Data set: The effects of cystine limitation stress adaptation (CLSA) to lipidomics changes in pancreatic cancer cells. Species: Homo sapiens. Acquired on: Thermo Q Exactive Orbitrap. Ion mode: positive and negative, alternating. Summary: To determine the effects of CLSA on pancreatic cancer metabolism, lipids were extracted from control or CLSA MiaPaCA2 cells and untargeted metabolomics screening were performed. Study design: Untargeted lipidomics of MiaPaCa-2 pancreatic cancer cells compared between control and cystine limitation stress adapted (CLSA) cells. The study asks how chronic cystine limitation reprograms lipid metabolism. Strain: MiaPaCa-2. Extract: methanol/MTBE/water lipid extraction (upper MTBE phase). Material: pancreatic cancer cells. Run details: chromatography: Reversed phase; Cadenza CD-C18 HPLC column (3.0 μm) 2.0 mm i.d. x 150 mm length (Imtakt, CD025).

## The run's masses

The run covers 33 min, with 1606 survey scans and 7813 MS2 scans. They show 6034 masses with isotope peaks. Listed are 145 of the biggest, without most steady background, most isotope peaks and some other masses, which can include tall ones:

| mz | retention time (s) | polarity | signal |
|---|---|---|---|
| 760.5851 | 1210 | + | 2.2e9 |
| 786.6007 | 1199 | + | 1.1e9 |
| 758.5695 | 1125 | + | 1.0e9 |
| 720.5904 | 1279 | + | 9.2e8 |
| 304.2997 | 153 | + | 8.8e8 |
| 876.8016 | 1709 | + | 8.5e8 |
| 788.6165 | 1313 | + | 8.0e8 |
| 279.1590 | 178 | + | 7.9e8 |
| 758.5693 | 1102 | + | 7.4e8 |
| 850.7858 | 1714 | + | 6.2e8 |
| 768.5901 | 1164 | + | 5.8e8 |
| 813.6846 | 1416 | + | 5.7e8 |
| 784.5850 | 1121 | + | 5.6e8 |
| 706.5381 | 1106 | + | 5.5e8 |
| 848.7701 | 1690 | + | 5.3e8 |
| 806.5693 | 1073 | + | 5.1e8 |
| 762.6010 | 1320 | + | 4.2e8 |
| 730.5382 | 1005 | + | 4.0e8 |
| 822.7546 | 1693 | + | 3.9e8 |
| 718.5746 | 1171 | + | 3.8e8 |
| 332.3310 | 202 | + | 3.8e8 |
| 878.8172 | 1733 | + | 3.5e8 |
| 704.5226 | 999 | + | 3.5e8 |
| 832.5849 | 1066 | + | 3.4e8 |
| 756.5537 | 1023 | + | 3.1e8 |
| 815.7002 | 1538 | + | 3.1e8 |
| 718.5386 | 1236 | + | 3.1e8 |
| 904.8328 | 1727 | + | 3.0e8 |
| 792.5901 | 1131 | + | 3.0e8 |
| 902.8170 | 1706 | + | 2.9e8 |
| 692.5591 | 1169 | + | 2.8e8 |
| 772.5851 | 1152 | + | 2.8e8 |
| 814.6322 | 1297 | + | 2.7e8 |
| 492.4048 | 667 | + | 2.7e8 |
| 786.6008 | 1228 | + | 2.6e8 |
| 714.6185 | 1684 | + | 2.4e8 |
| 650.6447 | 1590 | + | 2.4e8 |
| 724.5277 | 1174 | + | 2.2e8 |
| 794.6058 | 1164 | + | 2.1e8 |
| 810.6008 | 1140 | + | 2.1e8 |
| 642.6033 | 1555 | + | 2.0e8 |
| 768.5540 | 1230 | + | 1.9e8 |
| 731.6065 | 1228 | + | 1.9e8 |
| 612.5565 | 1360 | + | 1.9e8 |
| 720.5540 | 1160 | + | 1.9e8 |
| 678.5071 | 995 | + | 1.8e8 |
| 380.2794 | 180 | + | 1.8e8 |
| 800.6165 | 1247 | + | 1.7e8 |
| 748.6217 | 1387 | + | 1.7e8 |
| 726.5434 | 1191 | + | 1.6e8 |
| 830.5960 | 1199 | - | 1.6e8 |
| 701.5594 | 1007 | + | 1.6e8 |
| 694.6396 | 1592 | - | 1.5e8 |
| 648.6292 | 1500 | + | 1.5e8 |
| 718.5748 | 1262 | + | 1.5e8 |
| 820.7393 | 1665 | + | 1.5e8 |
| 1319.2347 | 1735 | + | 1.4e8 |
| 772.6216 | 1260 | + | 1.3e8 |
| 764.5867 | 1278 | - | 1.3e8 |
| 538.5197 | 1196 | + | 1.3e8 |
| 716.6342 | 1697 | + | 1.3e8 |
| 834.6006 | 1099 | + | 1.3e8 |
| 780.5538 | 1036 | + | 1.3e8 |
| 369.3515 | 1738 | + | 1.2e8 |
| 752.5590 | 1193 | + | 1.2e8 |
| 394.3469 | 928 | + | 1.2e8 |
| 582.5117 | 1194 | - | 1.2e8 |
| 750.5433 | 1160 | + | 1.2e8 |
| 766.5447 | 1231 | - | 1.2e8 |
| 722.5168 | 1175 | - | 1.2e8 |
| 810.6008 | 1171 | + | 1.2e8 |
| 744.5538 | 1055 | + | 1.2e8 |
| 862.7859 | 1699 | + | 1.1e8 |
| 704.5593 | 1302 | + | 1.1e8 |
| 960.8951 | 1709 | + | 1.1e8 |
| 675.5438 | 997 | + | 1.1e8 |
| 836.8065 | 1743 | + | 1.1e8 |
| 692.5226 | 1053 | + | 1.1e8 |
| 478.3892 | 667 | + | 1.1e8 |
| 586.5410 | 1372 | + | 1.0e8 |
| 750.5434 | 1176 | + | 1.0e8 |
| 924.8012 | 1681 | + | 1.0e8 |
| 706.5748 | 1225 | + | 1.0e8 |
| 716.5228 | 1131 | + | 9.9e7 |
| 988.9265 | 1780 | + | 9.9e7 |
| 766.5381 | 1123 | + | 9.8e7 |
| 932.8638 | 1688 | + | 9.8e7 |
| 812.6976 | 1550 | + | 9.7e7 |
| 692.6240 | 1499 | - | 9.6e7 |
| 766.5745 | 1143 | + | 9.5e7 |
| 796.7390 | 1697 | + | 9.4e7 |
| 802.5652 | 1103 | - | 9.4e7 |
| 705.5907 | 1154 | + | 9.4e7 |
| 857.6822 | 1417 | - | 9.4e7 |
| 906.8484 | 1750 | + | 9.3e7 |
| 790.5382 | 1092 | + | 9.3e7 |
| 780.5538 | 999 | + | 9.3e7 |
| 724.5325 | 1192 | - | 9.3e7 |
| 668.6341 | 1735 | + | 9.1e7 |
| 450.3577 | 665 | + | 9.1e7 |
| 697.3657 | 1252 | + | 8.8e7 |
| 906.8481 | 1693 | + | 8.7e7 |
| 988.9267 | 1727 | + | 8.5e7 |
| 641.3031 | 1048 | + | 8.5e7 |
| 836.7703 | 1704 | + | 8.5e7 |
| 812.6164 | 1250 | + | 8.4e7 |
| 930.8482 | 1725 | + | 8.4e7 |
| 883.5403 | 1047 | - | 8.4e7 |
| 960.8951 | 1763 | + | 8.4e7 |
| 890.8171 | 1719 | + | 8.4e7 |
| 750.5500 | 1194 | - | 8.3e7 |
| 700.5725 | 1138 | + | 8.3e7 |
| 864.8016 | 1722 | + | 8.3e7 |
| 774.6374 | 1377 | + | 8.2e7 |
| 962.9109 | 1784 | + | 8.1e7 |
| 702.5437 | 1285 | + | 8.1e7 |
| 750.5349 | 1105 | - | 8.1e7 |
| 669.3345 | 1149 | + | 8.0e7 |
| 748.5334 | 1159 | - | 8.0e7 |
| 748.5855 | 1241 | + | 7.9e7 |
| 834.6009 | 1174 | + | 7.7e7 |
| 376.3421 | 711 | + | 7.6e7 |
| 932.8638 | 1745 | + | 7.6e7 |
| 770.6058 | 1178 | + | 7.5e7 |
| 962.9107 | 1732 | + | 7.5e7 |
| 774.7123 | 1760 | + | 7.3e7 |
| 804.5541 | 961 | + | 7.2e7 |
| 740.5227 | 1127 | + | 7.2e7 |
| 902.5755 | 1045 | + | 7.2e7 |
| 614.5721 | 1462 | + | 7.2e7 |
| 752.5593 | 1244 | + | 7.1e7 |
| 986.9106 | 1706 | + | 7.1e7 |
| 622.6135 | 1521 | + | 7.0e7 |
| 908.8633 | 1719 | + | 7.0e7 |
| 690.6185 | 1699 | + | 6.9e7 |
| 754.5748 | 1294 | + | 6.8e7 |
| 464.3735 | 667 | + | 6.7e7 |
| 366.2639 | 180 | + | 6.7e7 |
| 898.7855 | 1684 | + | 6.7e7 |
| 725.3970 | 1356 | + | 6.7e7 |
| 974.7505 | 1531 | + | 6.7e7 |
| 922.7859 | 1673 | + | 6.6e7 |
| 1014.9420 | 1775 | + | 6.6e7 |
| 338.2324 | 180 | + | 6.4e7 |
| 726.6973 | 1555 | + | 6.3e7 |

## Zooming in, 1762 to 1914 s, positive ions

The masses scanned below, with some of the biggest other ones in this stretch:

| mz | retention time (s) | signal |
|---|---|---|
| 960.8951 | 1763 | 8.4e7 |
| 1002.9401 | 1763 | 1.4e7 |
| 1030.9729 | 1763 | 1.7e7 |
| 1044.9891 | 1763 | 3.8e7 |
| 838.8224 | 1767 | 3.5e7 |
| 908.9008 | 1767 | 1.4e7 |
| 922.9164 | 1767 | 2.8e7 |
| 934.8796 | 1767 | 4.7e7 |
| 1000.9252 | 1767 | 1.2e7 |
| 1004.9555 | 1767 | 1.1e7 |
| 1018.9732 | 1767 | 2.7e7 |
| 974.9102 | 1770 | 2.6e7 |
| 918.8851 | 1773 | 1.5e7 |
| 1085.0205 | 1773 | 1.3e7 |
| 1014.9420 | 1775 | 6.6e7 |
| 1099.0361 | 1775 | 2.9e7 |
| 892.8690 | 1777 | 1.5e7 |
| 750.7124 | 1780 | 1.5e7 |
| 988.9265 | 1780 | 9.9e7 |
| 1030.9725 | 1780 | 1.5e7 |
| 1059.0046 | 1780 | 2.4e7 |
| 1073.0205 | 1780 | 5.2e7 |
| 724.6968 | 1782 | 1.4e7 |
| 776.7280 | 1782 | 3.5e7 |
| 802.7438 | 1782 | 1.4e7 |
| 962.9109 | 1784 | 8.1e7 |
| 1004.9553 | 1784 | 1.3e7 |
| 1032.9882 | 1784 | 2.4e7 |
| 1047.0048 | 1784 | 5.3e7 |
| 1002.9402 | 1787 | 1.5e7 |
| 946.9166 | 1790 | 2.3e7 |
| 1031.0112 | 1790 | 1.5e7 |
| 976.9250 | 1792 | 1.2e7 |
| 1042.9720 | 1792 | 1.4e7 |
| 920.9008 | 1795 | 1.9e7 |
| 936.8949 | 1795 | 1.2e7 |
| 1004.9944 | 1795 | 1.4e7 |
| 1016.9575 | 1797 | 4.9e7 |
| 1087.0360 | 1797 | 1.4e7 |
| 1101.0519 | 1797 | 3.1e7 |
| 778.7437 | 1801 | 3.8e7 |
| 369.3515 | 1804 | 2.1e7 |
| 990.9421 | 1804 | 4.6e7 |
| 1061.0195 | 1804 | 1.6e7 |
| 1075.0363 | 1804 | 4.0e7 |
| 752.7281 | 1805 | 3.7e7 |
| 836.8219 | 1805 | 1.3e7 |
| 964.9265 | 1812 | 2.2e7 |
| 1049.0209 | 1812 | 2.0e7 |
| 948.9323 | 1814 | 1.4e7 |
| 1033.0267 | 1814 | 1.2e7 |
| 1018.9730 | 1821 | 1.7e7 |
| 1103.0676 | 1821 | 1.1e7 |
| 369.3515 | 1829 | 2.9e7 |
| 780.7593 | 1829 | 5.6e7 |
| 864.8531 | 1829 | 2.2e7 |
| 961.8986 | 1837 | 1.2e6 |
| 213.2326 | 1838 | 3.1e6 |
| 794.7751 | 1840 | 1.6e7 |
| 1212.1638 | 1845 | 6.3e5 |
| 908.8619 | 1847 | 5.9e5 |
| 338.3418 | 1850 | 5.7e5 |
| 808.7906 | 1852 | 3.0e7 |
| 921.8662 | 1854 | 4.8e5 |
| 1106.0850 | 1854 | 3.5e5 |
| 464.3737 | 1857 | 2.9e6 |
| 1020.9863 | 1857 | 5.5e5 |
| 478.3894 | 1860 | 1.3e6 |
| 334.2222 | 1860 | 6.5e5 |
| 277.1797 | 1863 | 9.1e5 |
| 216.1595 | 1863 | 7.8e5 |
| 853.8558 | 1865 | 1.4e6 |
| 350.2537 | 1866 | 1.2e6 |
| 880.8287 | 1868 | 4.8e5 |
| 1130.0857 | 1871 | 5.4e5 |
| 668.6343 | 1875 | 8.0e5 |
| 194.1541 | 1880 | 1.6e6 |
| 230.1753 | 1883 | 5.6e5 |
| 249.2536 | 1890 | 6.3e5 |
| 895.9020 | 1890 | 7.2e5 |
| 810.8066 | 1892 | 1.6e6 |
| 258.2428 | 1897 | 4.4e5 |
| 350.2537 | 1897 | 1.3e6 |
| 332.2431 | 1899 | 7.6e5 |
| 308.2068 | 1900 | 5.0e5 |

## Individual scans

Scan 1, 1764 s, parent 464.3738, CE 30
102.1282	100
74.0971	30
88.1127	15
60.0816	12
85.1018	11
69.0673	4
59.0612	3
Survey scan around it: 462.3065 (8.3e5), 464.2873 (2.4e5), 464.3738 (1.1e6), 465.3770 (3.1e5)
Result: Formula only (level 4): ion C28H50NO4+; adduct uncertain.
Peak assignments: m/z 60.0816 C3H10N+; m/z 74.0971 C4H12N+; m/z 85.1018 C6H13+; m/z 88.1127 C5H14N+; m/z 102.1282 C6H16N+

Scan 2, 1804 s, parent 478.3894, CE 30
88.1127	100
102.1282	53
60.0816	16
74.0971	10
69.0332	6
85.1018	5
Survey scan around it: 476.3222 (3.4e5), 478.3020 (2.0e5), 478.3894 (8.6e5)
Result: Tentative composition C29H52NO4+. (p = 0.84). Likely class: Steroids and steroid derivatives.
Peak assignments: m/z 69.0332 C4H5O+; m/z 85.1018 C6H13+

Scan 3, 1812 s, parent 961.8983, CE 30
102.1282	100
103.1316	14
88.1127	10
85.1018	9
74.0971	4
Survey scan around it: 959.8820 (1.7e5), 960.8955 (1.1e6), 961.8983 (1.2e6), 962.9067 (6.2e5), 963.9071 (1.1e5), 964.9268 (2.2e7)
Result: Fragments with one fitting formula: 102.1282 C6H16N+, 88.1127 C5H14N+, 85.1018 C6H13+. No confident formula. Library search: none.

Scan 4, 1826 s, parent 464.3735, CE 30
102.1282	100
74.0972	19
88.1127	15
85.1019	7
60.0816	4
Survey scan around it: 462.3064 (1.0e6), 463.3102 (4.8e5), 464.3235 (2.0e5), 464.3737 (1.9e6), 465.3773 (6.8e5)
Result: Tentative formulas, best first: C28H50NO4+, score 0.90. Under C28H50NO4+: fragment formulas: 102.1282 C6H16N+, 88.1127 C5H14N+, 85.1019 C6H13+, 74.0972 C4H12N+, 60.0816 C3H10N+. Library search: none.

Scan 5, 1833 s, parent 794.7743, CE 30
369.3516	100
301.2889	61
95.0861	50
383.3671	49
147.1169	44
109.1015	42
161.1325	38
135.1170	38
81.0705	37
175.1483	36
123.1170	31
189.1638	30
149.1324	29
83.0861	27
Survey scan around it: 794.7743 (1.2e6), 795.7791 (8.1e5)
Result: Tentative composition C54H100NO2+. (p = 0.59).
Peak assignments: m/z 81.0705 C6H9+; m/z 83.0861 C6H11+; m/z 95.0861 C7H11+; m/z 109.1015 C8H13+; m/z 123.1170 C9H15+; m/z 135.1170 C10H15+; m/z 147.1169 C11H15+; m/z 149.1324 C11H17+; m/z 161.1325 C12H17+; m/z 175.1483 C13H19+; m/z 189.1638 C14H21+; m/z 301.2889 C22H37+; m/z 369.3516 C27H45+; m/z 383.3671 C28H47+

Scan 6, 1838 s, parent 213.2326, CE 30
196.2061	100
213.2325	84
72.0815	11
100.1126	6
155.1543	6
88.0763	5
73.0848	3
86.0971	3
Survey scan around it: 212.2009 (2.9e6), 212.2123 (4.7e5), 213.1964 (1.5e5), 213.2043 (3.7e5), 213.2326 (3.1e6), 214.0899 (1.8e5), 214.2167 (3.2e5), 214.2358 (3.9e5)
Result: Likely formula C13H28N2 ([M+H]+, ion C13H29N2+). (p = 0.96). Likely class: Organonitrogen compounds.
Peak assignments: m/z 72.0815 C4H10N+; m/z 100.1126 C6H14N+; m/z 155.1543 C9H19N2+ (C4H10 lost); m/z 196.2061 C13H26N+ (NH3 lost); m/z 213.2325 C13H29N2+ precursor

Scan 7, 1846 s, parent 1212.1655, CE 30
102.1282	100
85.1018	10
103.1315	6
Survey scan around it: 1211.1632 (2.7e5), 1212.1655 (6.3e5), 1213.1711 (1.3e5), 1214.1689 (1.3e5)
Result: Fragments with one fitting formula: 102.1282 C6H16N+, 85.1018 C6H13+. No confident formula. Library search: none.

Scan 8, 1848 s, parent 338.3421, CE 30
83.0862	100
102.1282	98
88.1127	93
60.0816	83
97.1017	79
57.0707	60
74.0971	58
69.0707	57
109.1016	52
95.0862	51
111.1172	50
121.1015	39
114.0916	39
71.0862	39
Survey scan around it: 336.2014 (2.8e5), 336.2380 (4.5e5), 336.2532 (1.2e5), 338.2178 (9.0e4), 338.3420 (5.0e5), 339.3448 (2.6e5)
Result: Likely formula C22H43NO ([M+H]+, ion C22H44NO+). (p = 0.75).
Peak assignments: m/z 57.0707 C4H9+; m/z 60.0816 C3H10N+; m/z 69.0707 C5H9+; m/z 71.0862 C5H11+; m/z 74.0971 C4H12N+; m/z 83.0862 C6H11+; m/z 88.1127 C5H14N+; m/z 95.0862 C7H11+; m/z 97.1017 C7H13+; m/z 102.1282 C6H16N+; m/z 109.1016 C8H13+; m/z 111.1172 C8H15+; m/z 114.0916 C6H12NO+; m/z 121.1015 C9H13+

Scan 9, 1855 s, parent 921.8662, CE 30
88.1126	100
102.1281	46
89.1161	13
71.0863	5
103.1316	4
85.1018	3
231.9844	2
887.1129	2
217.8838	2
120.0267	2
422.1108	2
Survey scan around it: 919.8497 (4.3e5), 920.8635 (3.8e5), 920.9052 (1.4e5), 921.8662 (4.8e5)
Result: Tentative composition C58H114NO6+. What was isolated is the M+1 isotope of that ion. (p = 0.75)

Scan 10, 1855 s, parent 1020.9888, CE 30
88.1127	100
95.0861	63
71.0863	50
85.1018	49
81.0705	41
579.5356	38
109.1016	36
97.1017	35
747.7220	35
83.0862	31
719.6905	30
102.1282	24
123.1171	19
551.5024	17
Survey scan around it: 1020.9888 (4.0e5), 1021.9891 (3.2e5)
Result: Composition C65H130NO6+; not identified further. (p = 0.94). Likely class: Glycerolipids.
Peak assignments: m/z 71.0863 C5H11+; m/z 81.0705 C6H9+; m/z 83.0862 C6H11+; m/z 85.1018 C6H13+; m/z 95.0861 C7H11+; m/z 97.1017 C7H13+; m/z 109.1016 C8H13+; m/z 123.1171 C9H15+; m/z 579.5356 C37H71O4+; m/z 719.6905 C47H91O4+; m/z 747.7220 C49H95O4+

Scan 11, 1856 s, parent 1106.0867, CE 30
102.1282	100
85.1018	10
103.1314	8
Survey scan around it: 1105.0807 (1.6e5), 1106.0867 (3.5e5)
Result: Tentative composition C71H142NO6+. What was isolated is the M+1 isotope of that ion. (p = 0.67)

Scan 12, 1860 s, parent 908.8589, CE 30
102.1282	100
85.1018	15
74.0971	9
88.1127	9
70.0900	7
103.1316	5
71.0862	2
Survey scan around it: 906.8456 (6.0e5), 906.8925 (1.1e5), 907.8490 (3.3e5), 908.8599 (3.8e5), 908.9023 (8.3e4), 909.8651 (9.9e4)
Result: Tentative composition C57H114NO6+. (p = 0.79).
Peak assignments: m/z 85.1018 C6H13+

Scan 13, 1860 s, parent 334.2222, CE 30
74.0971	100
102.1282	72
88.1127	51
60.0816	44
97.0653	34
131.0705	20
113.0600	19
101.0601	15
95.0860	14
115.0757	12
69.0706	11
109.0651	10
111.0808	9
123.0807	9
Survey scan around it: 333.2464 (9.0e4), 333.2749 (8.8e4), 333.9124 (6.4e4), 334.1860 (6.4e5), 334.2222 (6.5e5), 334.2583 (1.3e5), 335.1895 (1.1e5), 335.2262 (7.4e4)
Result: Tentative composition C16H32NO6+. (p = 0.70) The spectrum may be mixed.
Peak assignments: m/z 69.0706 C5H9+; m/z 95.0860 C7H11+; m/z 97.0653 C6H9O+; m/z 101.0601 C5H9O2+; m/z 109.0651 C7H9O+; m/z 111.0808 C7H11O+; m/z 113.0600 C6H9O2+; m/z 115.0757 C6H11O2+; m/z 123.0807 C8H11O+; m/z 131.0705 C6H11O3+

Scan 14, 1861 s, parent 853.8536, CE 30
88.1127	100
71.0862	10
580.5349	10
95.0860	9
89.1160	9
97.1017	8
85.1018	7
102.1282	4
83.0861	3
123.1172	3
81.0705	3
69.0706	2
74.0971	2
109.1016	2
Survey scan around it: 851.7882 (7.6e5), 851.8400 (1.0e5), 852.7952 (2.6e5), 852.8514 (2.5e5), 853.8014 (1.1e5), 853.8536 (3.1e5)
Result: Fragments with one fitting formula: 97.1017 C7H13+, 95.0860 C7H11+, 88.1127 C5H14N+, 85.1018 C6H13+, 71.0862 C5H11+. No confident formula. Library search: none.

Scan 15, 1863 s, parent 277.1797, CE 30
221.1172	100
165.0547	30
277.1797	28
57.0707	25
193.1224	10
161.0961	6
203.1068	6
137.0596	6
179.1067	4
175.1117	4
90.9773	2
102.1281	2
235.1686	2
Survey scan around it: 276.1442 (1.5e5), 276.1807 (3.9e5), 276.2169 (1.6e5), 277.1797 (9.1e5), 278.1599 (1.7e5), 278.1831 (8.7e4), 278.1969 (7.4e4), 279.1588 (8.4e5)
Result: Likely formula C17H24O3 ([M+H]+, ion C17H25O3+). This scan alone may not settle the call. (p = 0.88).
Structure candidates for C17H24O3 [M+H]+, most likely first: 1-(3,5-ditert-butyl-4-hydroxyphenyl)propane-1,2-dione, CC(=O)C(=O)c1cc(C(C)(C)C)c(O)c(C(C)(C)C)c1 (0.09); CC(C)(C)C1=CC(=CC(=O)CO)C=C(C(C)(C)C)C1=O (0.03); other (0.88)
Peak assignments: m/z 57.0707 C4H9+; m/z 137.0596 C8H9O2+; m/z 161.0961 C11H13O+; m/z 165.0547 C9H9O3+; m/z 175.1117 C12H15O+; m/z 179.1067 C11H15O2+ (C6H10O lost); m/z 193.1224 C12H17O2+ (C5H8O lost); m/z 203.1068 C13H15O2+ (C4H10O lost); m/z 221.1172 C13H17O3+ (C4H8 lost); m/z 277.1797 C17H25O3+ precursor

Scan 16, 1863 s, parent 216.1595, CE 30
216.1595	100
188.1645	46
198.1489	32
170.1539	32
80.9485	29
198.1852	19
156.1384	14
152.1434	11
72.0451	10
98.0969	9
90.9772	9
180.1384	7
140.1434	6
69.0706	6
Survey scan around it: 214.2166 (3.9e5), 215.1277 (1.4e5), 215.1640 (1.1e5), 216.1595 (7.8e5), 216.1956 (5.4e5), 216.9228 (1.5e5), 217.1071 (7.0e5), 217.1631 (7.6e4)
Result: Likely formula C11H21NO3 ([M+H]+, ion C11H22NO3+). (p = 0.80).
Peak assignments: m/z 69.0706 C5H9+; m/z 72.0451 C3H6NO+; m/z 98.0969 C6H12N+; m/z 140.1434 C9H18N+ (C2H4O3 lost); m/z 152.1434 C10H18N+ (CH2O2 + H2O lost); m/z 156.1384 C9H18NO+ (C2H4O2 lost); m/z 170.1539 C10H20NO+ (CH2O2 lost); m/z 180.1384 C11H18NO+ (2 H2O lost); m/z 188.1645 C10H22NO2+ (CO lost); m/z 198.1489 C11H20NO2+ (H2O lost); m/z 216.1595 C11H22NO3+ precursor

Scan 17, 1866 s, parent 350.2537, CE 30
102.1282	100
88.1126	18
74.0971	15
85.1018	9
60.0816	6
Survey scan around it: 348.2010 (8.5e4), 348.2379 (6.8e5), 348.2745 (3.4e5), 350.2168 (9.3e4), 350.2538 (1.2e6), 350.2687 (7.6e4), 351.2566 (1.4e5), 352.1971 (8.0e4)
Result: Tentative composition C17H36NO6+. (p = 0.73).
Peak assignments: m/z 85.1018 C6H13+

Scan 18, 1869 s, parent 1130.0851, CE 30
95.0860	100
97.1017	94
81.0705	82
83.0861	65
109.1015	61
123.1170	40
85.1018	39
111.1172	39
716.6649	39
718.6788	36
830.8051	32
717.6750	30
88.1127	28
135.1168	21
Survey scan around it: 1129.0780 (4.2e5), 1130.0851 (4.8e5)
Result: Fragments with one fitting formula: 135.1168 C10H15+, 123.1170 C9H15+, 111.1172 C8H15+, 109.1015 C8H13+, 97.1017 C7H13+, 95.0860 C7H11+, 88.1127 C5H14N+, 85.1018 C6H13+, 83.0861 C6H11+, 81.0705 C6H9+. No confident formula. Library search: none.

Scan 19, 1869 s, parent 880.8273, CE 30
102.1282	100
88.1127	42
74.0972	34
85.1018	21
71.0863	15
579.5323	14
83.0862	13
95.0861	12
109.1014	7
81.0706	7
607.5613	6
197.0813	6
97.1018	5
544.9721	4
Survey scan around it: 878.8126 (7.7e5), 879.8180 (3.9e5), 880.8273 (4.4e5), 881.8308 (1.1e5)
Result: Fragments with one fitting formula: 109.1014 C8H13+, 102.1282 C6H16N+, 95.0861 C7H11+, 88.1127 C5H14N+, 85.1018 C6H13+, 83.0862 C6H11+, 81.0706 C6H9+, 74.0972 C4H12N+, 71.0863 C5H11+. No confident formula. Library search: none.

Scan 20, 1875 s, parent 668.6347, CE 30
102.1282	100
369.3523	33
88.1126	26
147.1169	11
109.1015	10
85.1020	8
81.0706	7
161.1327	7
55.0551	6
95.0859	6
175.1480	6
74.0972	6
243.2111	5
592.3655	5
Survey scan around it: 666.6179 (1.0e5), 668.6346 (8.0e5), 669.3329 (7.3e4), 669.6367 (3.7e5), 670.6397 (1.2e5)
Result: Composition C45H82NO2+; not identified further. (p = 0.98). Likely class: Steroids and steroid derivatives.
Peak assignments: m/z 55.0551 C4H7+; m/z 81.0706 C6H9+; m/z 85.1020 C6H13+; m/z 95.0859 C7H11+; m/z 109.1015 C8H13+; m/z 147.1169 C11H15+; m/z 161.1327 C12H17+; m/z 175.1480 C13H19+; m/z 243.2111 C18H27+; m/z 369.3523 C27H45+

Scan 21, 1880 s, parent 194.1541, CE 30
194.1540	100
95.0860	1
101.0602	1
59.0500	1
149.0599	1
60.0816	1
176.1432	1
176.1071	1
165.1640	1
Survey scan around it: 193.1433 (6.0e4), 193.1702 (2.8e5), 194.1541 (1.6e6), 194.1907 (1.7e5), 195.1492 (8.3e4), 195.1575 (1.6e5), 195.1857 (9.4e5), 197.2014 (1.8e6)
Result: Composition C12H20NO+; not identified further. (p = 0.93).
Peak assignments: m/z 59.0500 C3H7O+; m/z 60.0816 C3H10N+; m/z 95.0860 C7H11+ (C5H9NO lost); m/z 176.1432 C12H18N+ (H2O lost); m/z 194.1540 C12H20NO+ precursor

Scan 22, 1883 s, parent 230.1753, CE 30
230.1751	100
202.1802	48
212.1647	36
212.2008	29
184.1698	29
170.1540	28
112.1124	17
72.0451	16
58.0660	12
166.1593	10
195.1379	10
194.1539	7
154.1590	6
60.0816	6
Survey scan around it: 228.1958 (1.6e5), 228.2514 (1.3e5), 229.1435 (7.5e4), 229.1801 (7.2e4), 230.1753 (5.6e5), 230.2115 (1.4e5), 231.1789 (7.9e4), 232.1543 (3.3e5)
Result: Composition C12H24NO3+; not identified further. (p = 0.97).
Peak assignments: m/z 58.0660 C3H8N+; m/z 60.0816 C3H10N+; m/z 72.0451 C3H6NO+; m/z 112.1124 C7H14N+; m/z 154.1590 C10H20N+ (C2H4O3 lost); m/z 166.1593 C11H20N+ (CH2O2 + H2O lost); m/z 170.1540 C10H20NO+ (C2H4O2 lost); m/z 184.1698 C11H22NO+ (CH2O2 lost); m/z 194.1539 C12H20NO+ (2 H2O lost); m/z 195.1379 C12H19O2+ (H2O + NH3 lost); m/z 202.1802 C11H24NO2+ (CO lost); m/z 212.1647 C12H22NO2+ (H2O lost); m/z 230.1751 C12H24NO3+ precursor

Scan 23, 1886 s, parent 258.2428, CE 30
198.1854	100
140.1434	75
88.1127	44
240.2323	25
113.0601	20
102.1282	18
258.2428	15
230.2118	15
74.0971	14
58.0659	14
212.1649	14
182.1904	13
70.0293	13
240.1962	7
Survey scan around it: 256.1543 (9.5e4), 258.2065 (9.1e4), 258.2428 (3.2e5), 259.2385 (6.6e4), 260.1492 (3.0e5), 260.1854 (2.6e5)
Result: Composition C15H32NO2+; not identified further. (p = 0.97).
Structure candidates for C15H31NO2 [M+H]+, most likely first: 3-hydroxydecanoyl amylamine, CCCCCCCC(O)CC(=O)NCCCCC (0.32); CC(C)CCNC(=O)CCCCCCCCCO (0.05); CCCCCCNC(=O)CC(O)CCCCCC (in silico) (0.03); other (0.60)
Peak assignments: m/z 58.0659 C3H8N+; m/z 70.0293 C3H4NO+; m/z 74.0971 C4H12N+; m/z 88.1127 C5H14N+; m/z 102.1282 C6H16N+; m/z 113.0601 C6H9O2+; m/z 140.1434 C9H18N+; m/z 182.1904 C12H24N+ (C3H8O2 lost); m/z 198.1854 C12H24NO+ (C3H8O lost); m/z 230.2118 C13H28NO2+ (C2H4 lost); m/z 240.2323 C15H30NO+ (H2O lost); m/z 258.2428 C15H32NO2+ precursor

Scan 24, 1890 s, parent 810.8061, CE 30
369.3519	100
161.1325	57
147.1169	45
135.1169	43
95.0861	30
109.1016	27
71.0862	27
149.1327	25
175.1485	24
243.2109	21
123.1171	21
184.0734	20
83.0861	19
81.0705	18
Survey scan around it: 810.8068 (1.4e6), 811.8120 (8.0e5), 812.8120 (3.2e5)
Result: Likely formula C55H100O2 ([M+NH4]+, ion C55H104NO2+). (p = 0.97). Likely class: Steroids and steroid derivatives.
Structure candidates for C55H100O2 [M+NH4]+, most likely first: CCCCCCCCCCCCCCCCCCCCCCCCCCCC(=O)OC1CCC2(C)C(=CCC3C2CCC2(C)C(C(C)CCCC(C)C)CCC32)C1 (0.34); CCCCCCCCCCCCCCCCCCCCCCCCCC(=O)OC1CCC2(C)C(=CCC3C2CCC2(C)C(C(C)CCC(CC)C(C)C)CCC32)C1 (0.08); other (0.58)
Peak assignments: m/z 71.0862 C5H11+; m/z 81.0705 C6H9+; m/z 83.0861 C6H11+; m/z 95.0861 C7H11+; m/z 109.1016 C8H13+; m/z 123.1171 C9H15+; m/z 135.1169 C10H15+; m/z 147.1169 C11H15+; m/z 149.1327 C11H17+; m/z 161.1325 C12H17+; m/z 175.1485 C13H19+; m/z 243.2109 C18H27+; m/z 369.3519 C27H45+

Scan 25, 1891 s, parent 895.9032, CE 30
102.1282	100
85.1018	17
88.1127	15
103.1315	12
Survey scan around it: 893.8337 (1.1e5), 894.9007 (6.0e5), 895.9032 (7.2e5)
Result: Fragments with one fitting formula: 102.1282 C6H16N+, 88.1127 C5H14N+, 85.1018 C6H13+. No confident formula. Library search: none.

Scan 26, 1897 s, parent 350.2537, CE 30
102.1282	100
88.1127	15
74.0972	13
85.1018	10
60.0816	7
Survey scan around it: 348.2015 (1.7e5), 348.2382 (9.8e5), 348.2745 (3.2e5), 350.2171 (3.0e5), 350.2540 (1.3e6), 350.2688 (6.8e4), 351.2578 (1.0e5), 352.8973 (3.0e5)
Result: Tentative composition C17H36NO6+. (p = 0.73).
Peak assignments: m/z 85.1018 C6H13+

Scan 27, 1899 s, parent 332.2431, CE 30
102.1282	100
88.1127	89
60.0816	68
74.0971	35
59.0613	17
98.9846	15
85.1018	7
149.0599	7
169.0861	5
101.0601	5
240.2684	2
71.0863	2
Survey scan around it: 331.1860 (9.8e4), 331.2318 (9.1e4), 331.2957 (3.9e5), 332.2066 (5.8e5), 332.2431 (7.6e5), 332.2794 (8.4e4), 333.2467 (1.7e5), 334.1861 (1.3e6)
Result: Tentative composition C17H34NO5+. This ion alone may not settle the call. (p = 0.72).
Peak assignments: m/z 60.0816 C3H10N+; m/z 74.0971 C4H12N+; m/z 85.1018 C6H13+; m/z 88.1127 C5H14N+; m/z 101.0601 C5H9O2+; m/z 102.1282 C6H16N+; m/z 149.0599 C9H9O2+; m/z 169.0861 C9H13O3+

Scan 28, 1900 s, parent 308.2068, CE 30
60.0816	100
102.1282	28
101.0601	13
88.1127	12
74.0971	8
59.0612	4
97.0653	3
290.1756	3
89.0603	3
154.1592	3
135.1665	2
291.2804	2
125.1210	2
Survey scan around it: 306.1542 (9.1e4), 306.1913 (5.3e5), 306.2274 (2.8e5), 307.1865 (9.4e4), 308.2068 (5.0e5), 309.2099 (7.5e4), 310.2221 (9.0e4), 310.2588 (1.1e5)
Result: Composition C14H30NO6+; not identified further. (p = 0.99).
Peak assignments: m/z 60.0816 C3H10N+; m/z 74.0971 C4H12N+; m/z 88.1127 C5H14N+; m/z 101.0601 C5H9O2+; m/z 102.1282 C6H16N+

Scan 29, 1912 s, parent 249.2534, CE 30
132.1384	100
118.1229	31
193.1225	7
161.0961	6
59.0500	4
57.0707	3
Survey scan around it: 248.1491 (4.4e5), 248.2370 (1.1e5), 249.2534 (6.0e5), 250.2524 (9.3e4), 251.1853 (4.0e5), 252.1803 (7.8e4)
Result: Fragments with one fitting formula: 132.1384 C7H18NO+, 118.1229 C6H16NO+. No confident formula. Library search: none.

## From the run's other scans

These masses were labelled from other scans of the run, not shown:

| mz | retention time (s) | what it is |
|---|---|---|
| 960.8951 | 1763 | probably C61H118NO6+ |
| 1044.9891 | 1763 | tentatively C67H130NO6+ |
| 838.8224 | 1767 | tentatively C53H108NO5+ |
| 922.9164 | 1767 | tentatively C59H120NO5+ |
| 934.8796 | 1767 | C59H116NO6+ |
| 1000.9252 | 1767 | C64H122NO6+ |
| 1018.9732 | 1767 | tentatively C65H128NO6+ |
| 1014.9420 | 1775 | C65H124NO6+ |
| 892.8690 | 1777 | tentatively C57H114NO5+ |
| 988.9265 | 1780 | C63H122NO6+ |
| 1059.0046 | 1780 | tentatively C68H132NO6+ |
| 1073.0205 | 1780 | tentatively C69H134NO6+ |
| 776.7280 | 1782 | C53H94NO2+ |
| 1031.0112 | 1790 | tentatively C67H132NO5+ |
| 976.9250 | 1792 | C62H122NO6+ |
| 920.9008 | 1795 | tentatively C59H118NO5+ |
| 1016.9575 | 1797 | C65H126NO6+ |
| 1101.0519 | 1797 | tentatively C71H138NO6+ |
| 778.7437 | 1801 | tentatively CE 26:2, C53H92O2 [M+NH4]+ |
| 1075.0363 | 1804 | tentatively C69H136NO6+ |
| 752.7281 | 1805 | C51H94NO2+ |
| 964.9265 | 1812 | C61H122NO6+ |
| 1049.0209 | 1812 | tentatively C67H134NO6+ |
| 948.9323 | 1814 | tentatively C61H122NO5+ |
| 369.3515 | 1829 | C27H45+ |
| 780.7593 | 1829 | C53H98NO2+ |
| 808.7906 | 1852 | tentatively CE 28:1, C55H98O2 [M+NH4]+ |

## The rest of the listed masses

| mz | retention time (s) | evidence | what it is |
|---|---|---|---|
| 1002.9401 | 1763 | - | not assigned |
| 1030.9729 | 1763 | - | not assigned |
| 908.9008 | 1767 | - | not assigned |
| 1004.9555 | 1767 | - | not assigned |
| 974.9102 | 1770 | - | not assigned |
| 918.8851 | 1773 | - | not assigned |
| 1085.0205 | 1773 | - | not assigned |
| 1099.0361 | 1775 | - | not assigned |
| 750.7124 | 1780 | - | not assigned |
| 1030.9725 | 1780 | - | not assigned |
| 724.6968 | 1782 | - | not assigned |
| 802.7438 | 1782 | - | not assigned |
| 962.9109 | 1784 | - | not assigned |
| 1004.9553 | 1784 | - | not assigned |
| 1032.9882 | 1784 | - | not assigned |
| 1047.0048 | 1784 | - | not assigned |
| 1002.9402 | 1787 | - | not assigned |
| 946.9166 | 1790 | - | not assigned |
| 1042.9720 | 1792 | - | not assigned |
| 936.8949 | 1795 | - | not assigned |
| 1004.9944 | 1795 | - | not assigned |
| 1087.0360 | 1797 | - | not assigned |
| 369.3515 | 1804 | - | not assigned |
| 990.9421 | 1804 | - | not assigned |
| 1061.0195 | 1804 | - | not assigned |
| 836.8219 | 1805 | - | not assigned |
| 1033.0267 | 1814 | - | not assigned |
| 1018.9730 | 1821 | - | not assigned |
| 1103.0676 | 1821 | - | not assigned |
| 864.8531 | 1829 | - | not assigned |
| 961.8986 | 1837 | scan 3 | not assigned |
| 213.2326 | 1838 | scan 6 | probably C13H28N2 [M+H]+ |
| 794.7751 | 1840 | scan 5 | tentatively C54H100NO2+ |
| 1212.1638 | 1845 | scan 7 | not assigned |
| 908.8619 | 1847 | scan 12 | tentatively C57H114NO6+ |
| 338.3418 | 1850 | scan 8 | probably C22H43NO [M+H]+ |
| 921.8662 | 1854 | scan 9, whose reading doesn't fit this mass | not assigned |
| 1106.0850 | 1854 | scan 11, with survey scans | probably an isotope peak of 1105.0825 |
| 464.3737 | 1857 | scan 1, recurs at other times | C28H50NO4+ (perhaps background, or a peak's tail) |
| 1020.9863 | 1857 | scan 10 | C65H130NO6+ |
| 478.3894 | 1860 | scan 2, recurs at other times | tentatively C29H52NO4+ (perhaps background, or a peak's tail) |
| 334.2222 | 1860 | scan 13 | tentatively C16H32NO6+ (the spectrum may be mixed) |
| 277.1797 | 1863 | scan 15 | probably C17H24O3 [M+H]+ |
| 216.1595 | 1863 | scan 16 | probably C11H21NO3 [M+H]+ |
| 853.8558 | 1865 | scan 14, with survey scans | probably an isotope peak of 852.8530 |
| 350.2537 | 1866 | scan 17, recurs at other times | tentatively C17H36NO6+ (perhaps background, or a peak's tail) |
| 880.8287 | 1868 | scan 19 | not assigned |
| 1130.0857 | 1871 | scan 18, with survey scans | probably an isotope peak of 1129.0806 |
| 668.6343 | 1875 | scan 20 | C45H82NO2+ |
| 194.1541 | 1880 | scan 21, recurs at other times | C12H20NO+ (perhaps background, or a peak's tail) |
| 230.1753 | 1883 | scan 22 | C12H24NO3+ |
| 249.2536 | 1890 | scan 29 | not assigned |
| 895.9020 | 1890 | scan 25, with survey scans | probably an isotope peak of 894.8987 |
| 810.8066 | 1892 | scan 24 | probably C55H100O2 [M+NH4]+ |
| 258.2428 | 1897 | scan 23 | C15H32NO2+ |
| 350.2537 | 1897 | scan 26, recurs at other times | tentatively C17H36NO6+ (perhaps background, or a peak's tail) |
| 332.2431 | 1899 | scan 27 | tentatively C17H34NO5+ |
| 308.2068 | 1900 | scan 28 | C14H30NO6+ |